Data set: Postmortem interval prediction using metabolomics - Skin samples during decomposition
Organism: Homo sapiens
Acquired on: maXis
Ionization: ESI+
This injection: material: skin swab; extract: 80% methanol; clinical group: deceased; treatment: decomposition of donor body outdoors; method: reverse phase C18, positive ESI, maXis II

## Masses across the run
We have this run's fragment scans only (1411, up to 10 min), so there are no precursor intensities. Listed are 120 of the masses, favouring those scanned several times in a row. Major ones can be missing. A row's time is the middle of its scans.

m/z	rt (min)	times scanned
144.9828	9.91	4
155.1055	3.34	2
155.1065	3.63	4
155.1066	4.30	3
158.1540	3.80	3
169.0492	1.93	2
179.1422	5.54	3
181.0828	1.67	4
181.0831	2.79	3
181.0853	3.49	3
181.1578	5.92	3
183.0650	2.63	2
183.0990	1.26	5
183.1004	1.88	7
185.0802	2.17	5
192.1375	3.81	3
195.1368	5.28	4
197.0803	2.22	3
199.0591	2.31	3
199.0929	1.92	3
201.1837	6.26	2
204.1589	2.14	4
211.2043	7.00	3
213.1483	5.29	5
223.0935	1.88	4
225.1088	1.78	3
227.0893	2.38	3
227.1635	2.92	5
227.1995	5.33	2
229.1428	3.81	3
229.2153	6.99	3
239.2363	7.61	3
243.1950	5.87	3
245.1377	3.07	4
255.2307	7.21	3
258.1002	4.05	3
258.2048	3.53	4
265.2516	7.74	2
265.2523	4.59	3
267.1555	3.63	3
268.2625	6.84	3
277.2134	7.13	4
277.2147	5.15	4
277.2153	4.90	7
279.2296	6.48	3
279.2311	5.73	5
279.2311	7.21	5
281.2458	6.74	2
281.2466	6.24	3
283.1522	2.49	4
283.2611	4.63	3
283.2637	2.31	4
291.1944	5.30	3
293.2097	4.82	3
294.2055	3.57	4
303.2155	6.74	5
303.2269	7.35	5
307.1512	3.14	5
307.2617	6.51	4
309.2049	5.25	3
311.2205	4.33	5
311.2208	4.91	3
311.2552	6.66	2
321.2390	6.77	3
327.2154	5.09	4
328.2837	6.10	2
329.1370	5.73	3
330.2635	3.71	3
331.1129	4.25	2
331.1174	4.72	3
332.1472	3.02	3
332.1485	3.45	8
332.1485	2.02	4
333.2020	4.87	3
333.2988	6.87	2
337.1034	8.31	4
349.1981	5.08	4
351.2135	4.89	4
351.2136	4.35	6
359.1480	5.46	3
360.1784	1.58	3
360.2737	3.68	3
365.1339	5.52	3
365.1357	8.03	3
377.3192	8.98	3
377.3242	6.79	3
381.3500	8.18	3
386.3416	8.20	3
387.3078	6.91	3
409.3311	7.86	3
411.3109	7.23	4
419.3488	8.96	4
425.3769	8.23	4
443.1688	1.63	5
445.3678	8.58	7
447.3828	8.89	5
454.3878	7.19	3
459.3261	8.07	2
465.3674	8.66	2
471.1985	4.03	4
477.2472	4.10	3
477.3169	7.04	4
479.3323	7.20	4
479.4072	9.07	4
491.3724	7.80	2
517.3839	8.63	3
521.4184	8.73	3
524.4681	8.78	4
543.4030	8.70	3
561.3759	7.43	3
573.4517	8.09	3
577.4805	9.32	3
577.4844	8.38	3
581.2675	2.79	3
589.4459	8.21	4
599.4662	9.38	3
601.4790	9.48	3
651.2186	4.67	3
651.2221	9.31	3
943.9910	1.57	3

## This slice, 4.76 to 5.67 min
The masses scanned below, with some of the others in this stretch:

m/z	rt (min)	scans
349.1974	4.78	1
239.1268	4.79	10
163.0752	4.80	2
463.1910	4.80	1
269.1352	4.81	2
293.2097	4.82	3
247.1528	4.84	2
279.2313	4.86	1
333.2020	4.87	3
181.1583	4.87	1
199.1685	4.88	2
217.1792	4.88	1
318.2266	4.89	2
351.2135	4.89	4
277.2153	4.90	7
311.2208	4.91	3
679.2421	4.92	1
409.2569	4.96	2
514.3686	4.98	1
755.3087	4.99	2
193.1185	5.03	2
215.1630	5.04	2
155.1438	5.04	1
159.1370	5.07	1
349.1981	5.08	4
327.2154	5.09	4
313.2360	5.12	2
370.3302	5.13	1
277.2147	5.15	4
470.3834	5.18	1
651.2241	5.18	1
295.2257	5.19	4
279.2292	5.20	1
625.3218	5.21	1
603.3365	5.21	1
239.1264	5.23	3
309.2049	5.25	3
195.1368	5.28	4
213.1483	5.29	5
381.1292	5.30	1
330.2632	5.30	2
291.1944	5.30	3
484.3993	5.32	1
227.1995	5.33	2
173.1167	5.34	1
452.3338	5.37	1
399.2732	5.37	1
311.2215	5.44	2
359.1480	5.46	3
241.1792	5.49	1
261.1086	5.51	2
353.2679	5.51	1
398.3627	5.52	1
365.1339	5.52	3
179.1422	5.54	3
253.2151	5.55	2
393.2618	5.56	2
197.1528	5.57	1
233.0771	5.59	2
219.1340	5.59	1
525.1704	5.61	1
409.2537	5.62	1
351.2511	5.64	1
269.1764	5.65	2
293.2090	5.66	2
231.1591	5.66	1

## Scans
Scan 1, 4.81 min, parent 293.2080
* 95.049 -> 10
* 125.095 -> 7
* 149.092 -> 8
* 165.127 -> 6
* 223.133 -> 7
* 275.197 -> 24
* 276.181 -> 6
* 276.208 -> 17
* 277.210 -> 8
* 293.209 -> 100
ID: The ion is C18H29O3+. A better scan would help confirm this.

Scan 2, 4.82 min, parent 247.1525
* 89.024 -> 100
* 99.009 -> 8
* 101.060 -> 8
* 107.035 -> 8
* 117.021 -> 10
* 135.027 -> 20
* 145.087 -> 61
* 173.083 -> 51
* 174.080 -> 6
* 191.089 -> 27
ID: Likely formula C12H22O5 ([M+H]+, ion C12H23O5+). A better scan would help confirm this.
Ranked candidates for C12H22O5 [M+H]+:
  dibutyl (s)-malate, CCCCOC(=O)CC(O)C(=O)OCCCC (17%)
  butyl 2-(2-butoxy-2-oxoethoxy)acetate, CCCCOC(=O)COCC(=O)OCCCC (5%)
  other (78%)
Peaks:
  173.083 C8H13O4+ loss of C4H10O
  145.087 C7H13O3+
  107.035 C3H7O4+
  101.060 C5H9O2+
  99.009 C4H3O3+
  89.024 C3H5O3+

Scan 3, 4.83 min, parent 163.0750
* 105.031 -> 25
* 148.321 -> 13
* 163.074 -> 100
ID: The ion is C10H11O2+. A better scan would help confirm this.

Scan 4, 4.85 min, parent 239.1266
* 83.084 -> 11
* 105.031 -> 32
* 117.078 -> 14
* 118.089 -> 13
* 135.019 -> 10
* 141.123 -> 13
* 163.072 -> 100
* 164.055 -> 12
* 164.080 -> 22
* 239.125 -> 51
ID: The ion is C13H19O4+. A better scan would help confirm this. Some main peaks are unassigned, so the spectrum may be mixed.

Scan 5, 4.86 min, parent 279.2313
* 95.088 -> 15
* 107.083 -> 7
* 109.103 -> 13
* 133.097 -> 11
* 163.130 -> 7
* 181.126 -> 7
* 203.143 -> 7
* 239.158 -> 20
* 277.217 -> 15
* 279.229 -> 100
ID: Ion formula probably C18H31O2+.

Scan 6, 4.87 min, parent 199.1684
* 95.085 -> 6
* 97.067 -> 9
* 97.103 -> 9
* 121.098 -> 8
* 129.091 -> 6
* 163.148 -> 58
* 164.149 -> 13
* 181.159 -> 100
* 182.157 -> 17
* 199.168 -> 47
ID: [M+H]+ of C12H22O2; probably gamma-Dodecalactone, CCCCCCCCC1CCC(=O)O1 or a near isomer. Likely class: Lactones.
Peaks:
  199.168 C12H23O2+ precursor
  181.159 C12H21O+ loss of H2O
  163.148 C12H19+ loss of 2 H2O
  129.091 C7H13O2+ loss of C5H10
  97.067 C6H9O+
  95.085 C7H11+

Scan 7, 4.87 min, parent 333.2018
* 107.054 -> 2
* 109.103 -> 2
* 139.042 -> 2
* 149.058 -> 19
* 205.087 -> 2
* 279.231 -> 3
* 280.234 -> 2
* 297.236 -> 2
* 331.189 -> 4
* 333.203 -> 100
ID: Ion formula probably C20H29O4+. A better scan would help confirm this.

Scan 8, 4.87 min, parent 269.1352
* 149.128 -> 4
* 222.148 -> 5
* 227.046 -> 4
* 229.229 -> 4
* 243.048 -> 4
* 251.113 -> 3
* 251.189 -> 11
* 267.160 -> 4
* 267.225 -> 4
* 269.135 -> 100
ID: Elutes with scan 2, and together they fit one molecule, C12H22O5, as [M+H]+ there and [M+Na]+ here. That would make the ion C12H22NaO5+.

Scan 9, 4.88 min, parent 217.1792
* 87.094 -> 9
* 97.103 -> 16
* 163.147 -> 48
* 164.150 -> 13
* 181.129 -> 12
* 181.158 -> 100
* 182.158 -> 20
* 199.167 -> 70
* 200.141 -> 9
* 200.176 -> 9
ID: Likely formula C12H24O3 ([M+H]+, ion C12H25O3+).
Peaks:
  181.158 C12H21O+ loss of 2 H2O
  163.147 C12H19+ loss of 3 H2O
  97.103 C7H13+

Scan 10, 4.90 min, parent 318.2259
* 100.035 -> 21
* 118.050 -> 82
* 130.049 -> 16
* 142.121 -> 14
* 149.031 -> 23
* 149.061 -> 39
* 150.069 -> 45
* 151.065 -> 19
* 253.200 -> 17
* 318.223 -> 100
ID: Formula candidates: C16H32NO5+ 0.38. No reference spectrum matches.

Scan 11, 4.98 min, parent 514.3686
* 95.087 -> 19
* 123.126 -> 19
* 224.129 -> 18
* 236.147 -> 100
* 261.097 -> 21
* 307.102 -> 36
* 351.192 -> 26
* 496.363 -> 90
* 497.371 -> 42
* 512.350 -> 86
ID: Ion formula probably C28H52NO7+. A better scan would help confirm this.

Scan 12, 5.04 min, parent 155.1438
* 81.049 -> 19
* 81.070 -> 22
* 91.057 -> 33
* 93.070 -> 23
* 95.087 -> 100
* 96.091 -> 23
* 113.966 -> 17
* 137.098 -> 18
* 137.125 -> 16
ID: Likely formula C10H18O ([M+H]+, ion C10H19O+).
Ranked candidates for C10H18O [M+H]+:
  Terpinen-4-ol, CC1=CCC(O)(C(C)C)CC1 (15%)
  menthone, CC1CCC(C(C)C)C(=O)C1 (6%)
  other (79%)
Peaks:
  95.087 C7H11+ loss of C3H8O
  93.070 C7H9+
  81.070 C6H9+ loss of C4H10O

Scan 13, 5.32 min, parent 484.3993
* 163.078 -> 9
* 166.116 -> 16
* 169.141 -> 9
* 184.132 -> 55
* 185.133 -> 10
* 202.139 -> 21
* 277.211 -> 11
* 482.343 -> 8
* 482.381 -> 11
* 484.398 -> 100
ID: Ion formula probably C28H54NO5+.

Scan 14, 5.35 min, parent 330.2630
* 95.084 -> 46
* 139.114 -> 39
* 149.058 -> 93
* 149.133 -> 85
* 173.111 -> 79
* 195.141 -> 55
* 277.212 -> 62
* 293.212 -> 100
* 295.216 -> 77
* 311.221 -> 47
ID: Ion formula probably C18H36NO4+. Some main peaks are unassigned, so the spectrum may be mixed.

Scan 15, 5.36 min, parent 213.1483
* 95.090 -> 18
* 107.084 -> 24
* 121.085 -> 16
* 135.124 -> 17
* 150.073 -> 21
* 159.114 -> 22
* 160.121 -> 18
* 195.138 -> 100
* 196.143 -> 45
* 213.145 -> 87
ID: Losses from the precursor: H2O to 195.138. By mass alone: 121.085 C5H13O3+. No formula scored well. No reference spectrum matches.

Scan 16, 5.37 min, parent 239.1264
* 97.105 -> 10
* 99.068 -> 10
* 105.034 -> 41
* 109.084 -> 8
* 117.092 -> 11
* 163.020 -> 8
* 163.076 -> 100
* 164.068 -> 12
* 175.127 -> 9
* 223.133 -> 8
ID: Likely formula C13H18O4 ([M+H]+, ion C13H19O4+). Likely class: Benzene and substituted derivatives. A better scan would help confirm this.
Ranked candidates for C13H18O4 [M+H]+:
  1-(2-hydroxypropoxy)propan-2-yl benzoate, CC(O)COCC(C)OC(=O)c1ccccc1 (17%)
  1-(1-hydroxypropan-2-yloxy)propan-2-yl benzoate, CC(CO)OCC(C)OC(=O)c1ccccc1 (8%)
  2-(2-hydroxypropoxy)propyl benzoate, CC(O)COC(C)COC(=O)c1ccccc1 (8%)
  3-(3-hydroxypropoxy)propyl benzoate, O=C(OCCCOCCCO)c1ccccc1 (5%)
  2-(1-hydroxypropan-2-yloxy)propyl benzoate, CC(CO)OC(C)COC(=O)c1ccccc1 (4%)
  other (58%)
Peaks:
  163.076 C10H11O2+ loss of C3H8O2
  117.092 C6H13O2+
  105.034 C7H5O+

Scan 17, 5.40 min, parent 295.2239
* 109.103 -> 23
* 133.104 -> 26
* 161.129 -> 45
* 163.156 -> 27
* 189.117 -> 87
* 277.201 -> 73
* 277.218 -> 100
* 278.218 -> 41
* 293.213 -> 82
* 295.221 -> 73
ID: By mass alone: 163.156 C6H19N4O+, 109.103 C8H13+. No formula scored well. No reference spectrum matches.

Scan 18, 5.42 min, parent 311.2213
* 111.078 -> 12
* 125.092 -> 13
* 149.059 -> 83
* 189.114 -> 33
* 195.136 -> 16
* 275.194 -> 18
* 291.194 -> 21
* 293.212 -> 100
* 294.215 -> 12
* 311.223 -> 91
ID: Likely formula C18H30O4 ([M+H]+, ion C18H31O4+).
Peaks:
  293.212 C18H29O3+ loss of H2O
  195.136 C12H19O2+
  189.114 C9H17O4+
  149.059 C9H9O2+

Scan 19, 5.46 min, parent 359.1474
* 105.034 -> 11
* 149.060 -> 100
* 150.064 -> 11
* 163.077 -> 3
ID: Likely Triethylene glycol dibenzoate, O=C(OCCOCCOCCOC(=O)c1ccccc1)c1ccccc1 (C20H22O6, [M+H]+).
Ranked candidates for C20H22O6 [M+H]+:
  Triethylene glycol dibenzoate, O=C(OCCOCCOCCOC(=O)c1ccccc1)c1ccccc1 (89%)
  other (11%)
Peaks:
  149.060 C9H9O2+
  105.034 C7H5O+ benzoyl

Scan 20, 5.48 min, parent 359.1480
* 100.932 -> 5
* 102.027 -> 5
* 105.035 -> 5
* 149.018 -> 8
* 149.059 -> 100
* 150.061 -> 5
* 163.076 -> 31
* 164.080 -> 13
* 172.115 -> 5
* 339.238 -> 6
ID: Likely formula C20H22O6 ([M+H]+, ion C20H23O6+).
Peaks:
  163.076 C10H11O2+
  149.059 C9H9O2+
  105.035 C7H5O+

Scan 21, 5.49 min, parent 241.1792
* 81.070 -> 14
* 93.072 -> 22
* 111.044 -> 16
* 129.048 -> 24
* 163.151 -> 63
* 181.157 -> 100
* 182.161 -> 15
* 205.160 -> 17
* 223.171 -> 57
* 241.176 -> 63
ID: Losses from the precursor: H2O to 223.171, 2 H2O to 205.160, C2H4O2 to 181.157. By mass alone: 93.072 C7H9+. No formula scored well. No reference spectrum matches.

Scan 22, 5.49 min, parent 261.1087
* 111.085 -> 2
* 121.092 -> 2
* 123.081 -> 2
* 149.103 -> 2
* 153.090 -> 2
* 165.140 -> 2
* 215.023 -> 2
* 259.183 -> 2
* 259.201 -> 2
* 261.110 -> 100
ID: The ion is C13H18NaO4+. This ion alone may not settle the call.

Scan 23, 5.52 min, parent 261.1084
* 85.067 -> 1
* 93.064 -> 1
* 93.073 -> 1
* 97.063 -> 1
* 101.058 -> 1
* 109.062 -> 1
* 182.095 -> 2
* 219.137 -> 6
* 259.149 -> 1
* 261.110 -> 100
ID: Ion formula probably C13H18NaO4+. This ion alone may not settle the call.

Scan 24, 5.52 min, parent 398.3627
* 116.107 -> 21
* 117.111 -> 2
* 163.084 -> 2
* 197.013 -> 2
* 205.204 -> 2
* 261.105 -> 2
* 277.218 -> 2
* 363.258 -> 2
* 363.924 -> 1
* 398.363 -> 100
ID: Ion formula probably C24H48NO3+.
Peaks:
  398.363 C24H48NO3+ precursor
  116.107 C6H14NO+

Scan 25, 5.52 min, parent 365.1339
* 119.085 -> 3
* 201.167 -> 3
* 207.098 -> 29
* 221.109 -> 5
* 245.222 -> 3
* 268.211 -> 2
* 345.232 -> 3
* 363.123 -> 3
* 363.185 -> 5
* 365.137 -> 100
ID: [M+Na]+ of C20H22O5; probably Di(propylene glycol) dibenzoate, CC(COCC(C)OC(=O)c1ccccc1)OC(=O)c1ccccc1 or a near isomer. This ion alone may not settle the call.
Peaks:
  365.137 C20H22NaO5+ precursor
  207.098 C10H16NaO3+
  119.085 C9H11+

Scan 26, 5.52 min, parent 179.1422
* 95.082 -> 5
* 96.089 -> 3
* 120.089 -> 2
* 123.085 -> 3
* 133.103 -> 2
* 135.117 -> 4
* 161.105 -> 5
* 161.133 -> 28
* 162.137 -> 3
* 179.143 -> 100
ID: Likely formula C12H18O ([M+H]+, ion C12H19O+).
Ranked candidates for C12H18O [M+H]+:
  2-cyclohexylidenecyclohexan-1-one, O=C1CCCCC1=C1CCCCC1 (10%)
  7,8a-dimethyl-2,3,4,4a,5,8-hexahydronaphthalen-1-one, CC1=CCC2CCCC(=O)C2(C)C1 (4%)
  Bicyclo[4.3.0]nonan-2-one, 8-isopropylidene-, CC(C)=C1CC2CCCC(=O)C2C1 (3%)
  other (83%)
Peaks:
  179.143 C12H19O+ precursor
  161.133 C12H17+ loss of H2O
  135.117 C10H15+ loss of C2H4O
  133.103 C10H13+ loss of C2H6O

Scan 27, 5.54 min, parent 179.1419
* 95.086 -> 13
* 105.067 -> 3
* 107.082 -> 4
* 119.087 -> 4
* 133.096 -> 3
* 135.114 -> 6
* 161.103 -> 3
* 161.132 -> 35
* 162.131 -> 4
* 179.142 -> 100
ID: Likely formula C12H18O ([M+H]+, ion C12H19O+).
Ranked candidates for C12H18O [M+H]+:
  2-cyclohexylidenecyclohexan-1-one, O=C1CCCCC1=C1CCCCC1 (13%)
  3a,7,7a-trimethyl-1,2,3,5-tetrahydroinden-4-one, CC1=CCC(=O)C2(C)CCCC12C (4%)
  2-(cyclohexen-1-yl)cyclohexan-1-one, O=C1CCCCC1C1=CCCCC1 (4%)
  other (79%)
Peaks:
  179.142 C12H19O+ precursor
  161.132 C12H17+ loss of H2O
  119.087 C9H11+ loss of C3H8O
  95.086 C7H11+ loss of C5H8O

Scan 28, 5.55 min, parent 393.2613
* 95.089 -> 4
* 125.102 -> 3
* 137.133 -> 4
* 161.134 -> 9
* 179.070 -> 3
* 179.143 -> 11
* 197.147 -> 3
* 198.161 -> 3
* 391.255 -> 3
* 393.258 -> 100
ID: By mass alone: 137.133 C10H17+. No formula scored well. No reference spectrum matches.

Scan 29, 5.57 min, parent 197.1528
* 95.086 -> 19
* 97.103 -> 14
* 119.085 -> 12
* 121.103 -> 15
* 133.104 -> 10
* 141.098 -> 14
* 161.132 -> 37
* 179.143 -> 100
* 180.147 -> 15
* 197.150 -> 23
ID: Likely formula C12H20O2 ([M+H]+, ion C12H21O2+). A better scan would help confirm this.
Ranked candidates for C12H20O2 [M+H]+:
  6-Dodecen-4-olide, CCCCCC=CCC1CCC(=O)O1 (21%)
  2-propyl-2,3,4,5,8,9-hexahydrooxecin-10-one, CCCC1CCCC=CCCC(=O)O1 (10%)
  3-ethylidene-5-hexyloxolan-2-one, CC=C1CC(CCCCCC)OC1=O (6%)
  other (63%)
Peaks:
  179.143 C12H19O+ loss of H2O
  161.132 C12H17+ loss of 2 H2O
  121.103 C9H13+ loss of C3H8O2
  119.085 C9H11+
  97.103 C7H13+
  95.086 C7H11+

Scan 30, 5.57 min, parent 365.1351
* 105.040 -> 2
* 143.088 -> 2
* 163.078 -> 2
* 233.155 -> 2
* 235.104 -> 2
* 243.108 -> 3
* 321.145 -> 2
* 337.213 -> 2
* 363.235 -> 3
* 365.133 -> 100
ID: Ion formula probably C20H22NaO5+. This ion alone may not settle the call.

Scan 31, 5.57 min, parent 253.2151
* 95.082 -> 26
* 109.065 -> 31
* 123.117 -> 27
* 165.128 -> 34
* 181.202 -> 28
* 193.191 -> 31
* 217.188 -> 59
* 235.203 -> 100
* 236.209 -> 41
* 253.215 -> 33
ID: The ion is C16H29O2+. A better scan would help confirm this.

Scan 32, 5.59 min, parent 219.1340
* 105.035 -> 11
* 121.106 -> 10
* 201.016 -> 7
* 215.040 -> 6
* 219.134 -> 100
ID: Comes out with scan 29, and the two masses fit one molecule, C12H20O2, as [M+H]+ there and [M+Na]+ here. The ion is then C12H20NaO2+.

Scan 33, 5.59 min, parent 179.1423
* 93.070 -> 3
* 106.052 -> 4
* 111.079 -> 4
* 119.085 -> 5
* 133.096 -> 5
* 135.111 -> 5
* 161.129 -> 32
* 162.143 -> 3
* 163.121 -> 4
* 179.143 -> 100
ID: Elutes with scan 29, and the two masses fit one molecule, C12H20O2, as [M+H]+ there and [M+H-H2O]+ here. That would make the ion C12H19O+.

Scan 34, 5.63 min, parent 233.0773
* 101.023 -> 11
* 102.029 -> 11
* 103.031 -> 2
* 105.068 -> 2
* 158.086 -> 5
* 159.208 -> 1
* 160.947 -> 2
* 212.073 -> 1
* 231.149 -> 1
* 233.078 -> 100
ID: Likely formula C11H14O4 ([M+Na]+, ion C11H14NaO4+). This ion alone may not settle the call.
Peaks:
  233.078 C11H14NaO4+ precursor
  101.023 C4H5O3+

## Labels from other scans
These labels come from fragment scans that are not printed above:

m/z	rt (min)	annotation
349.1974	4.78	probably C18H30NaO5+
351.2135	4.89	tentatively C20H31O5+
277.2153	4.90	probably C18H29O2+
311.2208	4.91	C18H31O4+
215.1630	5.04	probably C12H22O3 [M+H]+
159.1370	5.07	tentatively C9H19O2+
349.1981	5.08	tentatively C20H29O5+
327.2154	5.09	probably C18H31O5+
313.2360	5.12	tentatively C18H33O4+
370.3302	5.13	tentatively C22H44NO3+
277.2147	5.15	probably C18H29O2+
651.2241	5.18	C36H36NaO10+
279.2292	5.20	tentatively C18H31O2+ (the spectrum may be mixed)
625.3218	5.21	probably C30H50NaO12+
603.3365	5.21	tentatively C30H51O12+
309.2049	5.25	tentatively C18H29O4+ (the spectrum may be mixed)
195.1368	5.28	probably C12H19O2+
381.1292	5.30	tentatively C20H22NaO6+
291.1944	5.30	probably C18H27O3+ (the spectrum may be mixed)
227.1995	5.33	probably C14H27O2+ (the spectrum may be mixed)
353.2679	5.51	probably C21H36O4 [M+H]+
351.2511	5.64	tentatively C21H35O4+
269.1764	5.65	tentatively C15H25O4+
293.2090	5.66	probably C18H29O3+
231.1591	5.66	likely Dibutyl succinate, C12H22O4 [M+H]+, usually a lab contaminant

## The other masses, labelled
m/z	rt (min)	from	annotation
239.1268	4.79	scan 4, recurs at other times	probably C13H19O4+ (the spectrum may be mixed) (perhaps background, or a peak's tail)
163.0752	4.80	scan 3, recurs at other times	probably C10H11O2+ (perhaps background, or a peak's tail)
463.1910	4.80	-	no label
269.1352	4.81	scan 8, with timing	probably [M+Na]+ of the molecule that gives 247.1528 (C12H22O5)
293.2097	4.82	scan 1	probably C18H29O3+
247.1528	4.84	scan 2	probably C12H22O5 [M+H]+
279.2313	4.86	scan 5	tentatively C18H31O2+
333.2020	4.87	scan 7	tentatively C20H29O4+
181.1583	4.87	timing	probably [M+H-H2O]+ of the molecule that gives 199.1685 (likely gamma-Dodecalactone or an isomer)
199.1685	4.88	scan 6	likely gamma-Dodecalactone or an isomer, C12H22O2 [M+H]+
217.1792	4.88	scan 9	probably C12H24O3 [M+H]+
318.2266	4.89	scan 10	no label
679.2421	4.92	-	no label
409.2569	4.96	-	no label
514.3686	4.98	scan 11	tentatively C28H52NO7+
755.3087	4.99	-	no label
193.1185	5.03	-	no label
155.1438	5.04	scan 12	probably C10H18O [M+H]+
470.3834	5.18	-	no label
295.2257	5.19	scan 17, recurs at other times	no label (perhaps background, or a peak's tail)
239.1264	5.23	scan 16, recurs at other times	probably C13H18O4 [M+H]+ (perhaps background, or a peak's tail)
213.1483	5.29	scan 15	no label
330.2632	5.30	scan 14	tentatively C18H36NO4+ (the spectrum may be mixed)
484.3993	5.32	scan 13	tentatively C28H54NO5+
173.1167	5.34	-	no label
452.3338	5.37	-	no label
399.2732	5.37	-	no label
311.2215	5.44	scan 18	probably C18H30O4 [M+H]+
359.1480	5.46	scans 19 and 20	likely Triethylene glycol dibenzoate, C20H22O6 [M+H]+, usually a lab contaminant
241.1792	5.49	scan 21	no label
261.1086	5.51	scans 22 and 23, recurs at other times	probably C13H18NaO4+ (perhaps background, or a peak's tail)
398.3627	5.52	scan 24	tentatively C24H48NO3+
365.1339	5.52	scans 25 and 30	likely Di(propylene glycol) dibenzoate or an isomer, C20H22O5 [M+Na]+, usually a lab contaminant
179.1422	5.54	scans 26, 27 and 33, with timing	probably [M+H-H2O]+ of the molecule that gives 197.1528 (C12H20O2)
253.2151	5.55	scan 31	probably C16H29O2+
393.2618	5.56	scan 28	no label
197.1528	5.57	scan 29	probably C12H20O2 [M+H]+
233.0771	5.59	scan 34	probably C11H14O4 [M+Na]+
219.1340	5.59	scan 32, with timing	probably [M+Na]+ of the molecule that gives 197.1528 (C12H20O2)
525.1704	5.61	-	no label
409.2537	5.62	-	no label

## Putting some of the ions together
- At 4.84 min, 2 masses probably come from one molecule, C12H22O5: 247.1528 [M+H]+ and 269.1352 [M+Na]+.
- At 4.88 min, 2 masses probably come from one molecule, likely gamma-Dodecalactone or an isomer (C12H22O2): 199.1685 [M+H]+ and 181.1583 [M+H-H2O]+.
- At 5.57 min, 3 masses probably come from one molecule, C12H20O2: 197.1528 [M+H]+, 219.1340 [M+Na]+ and 179.1422 [M+H-H2O]+.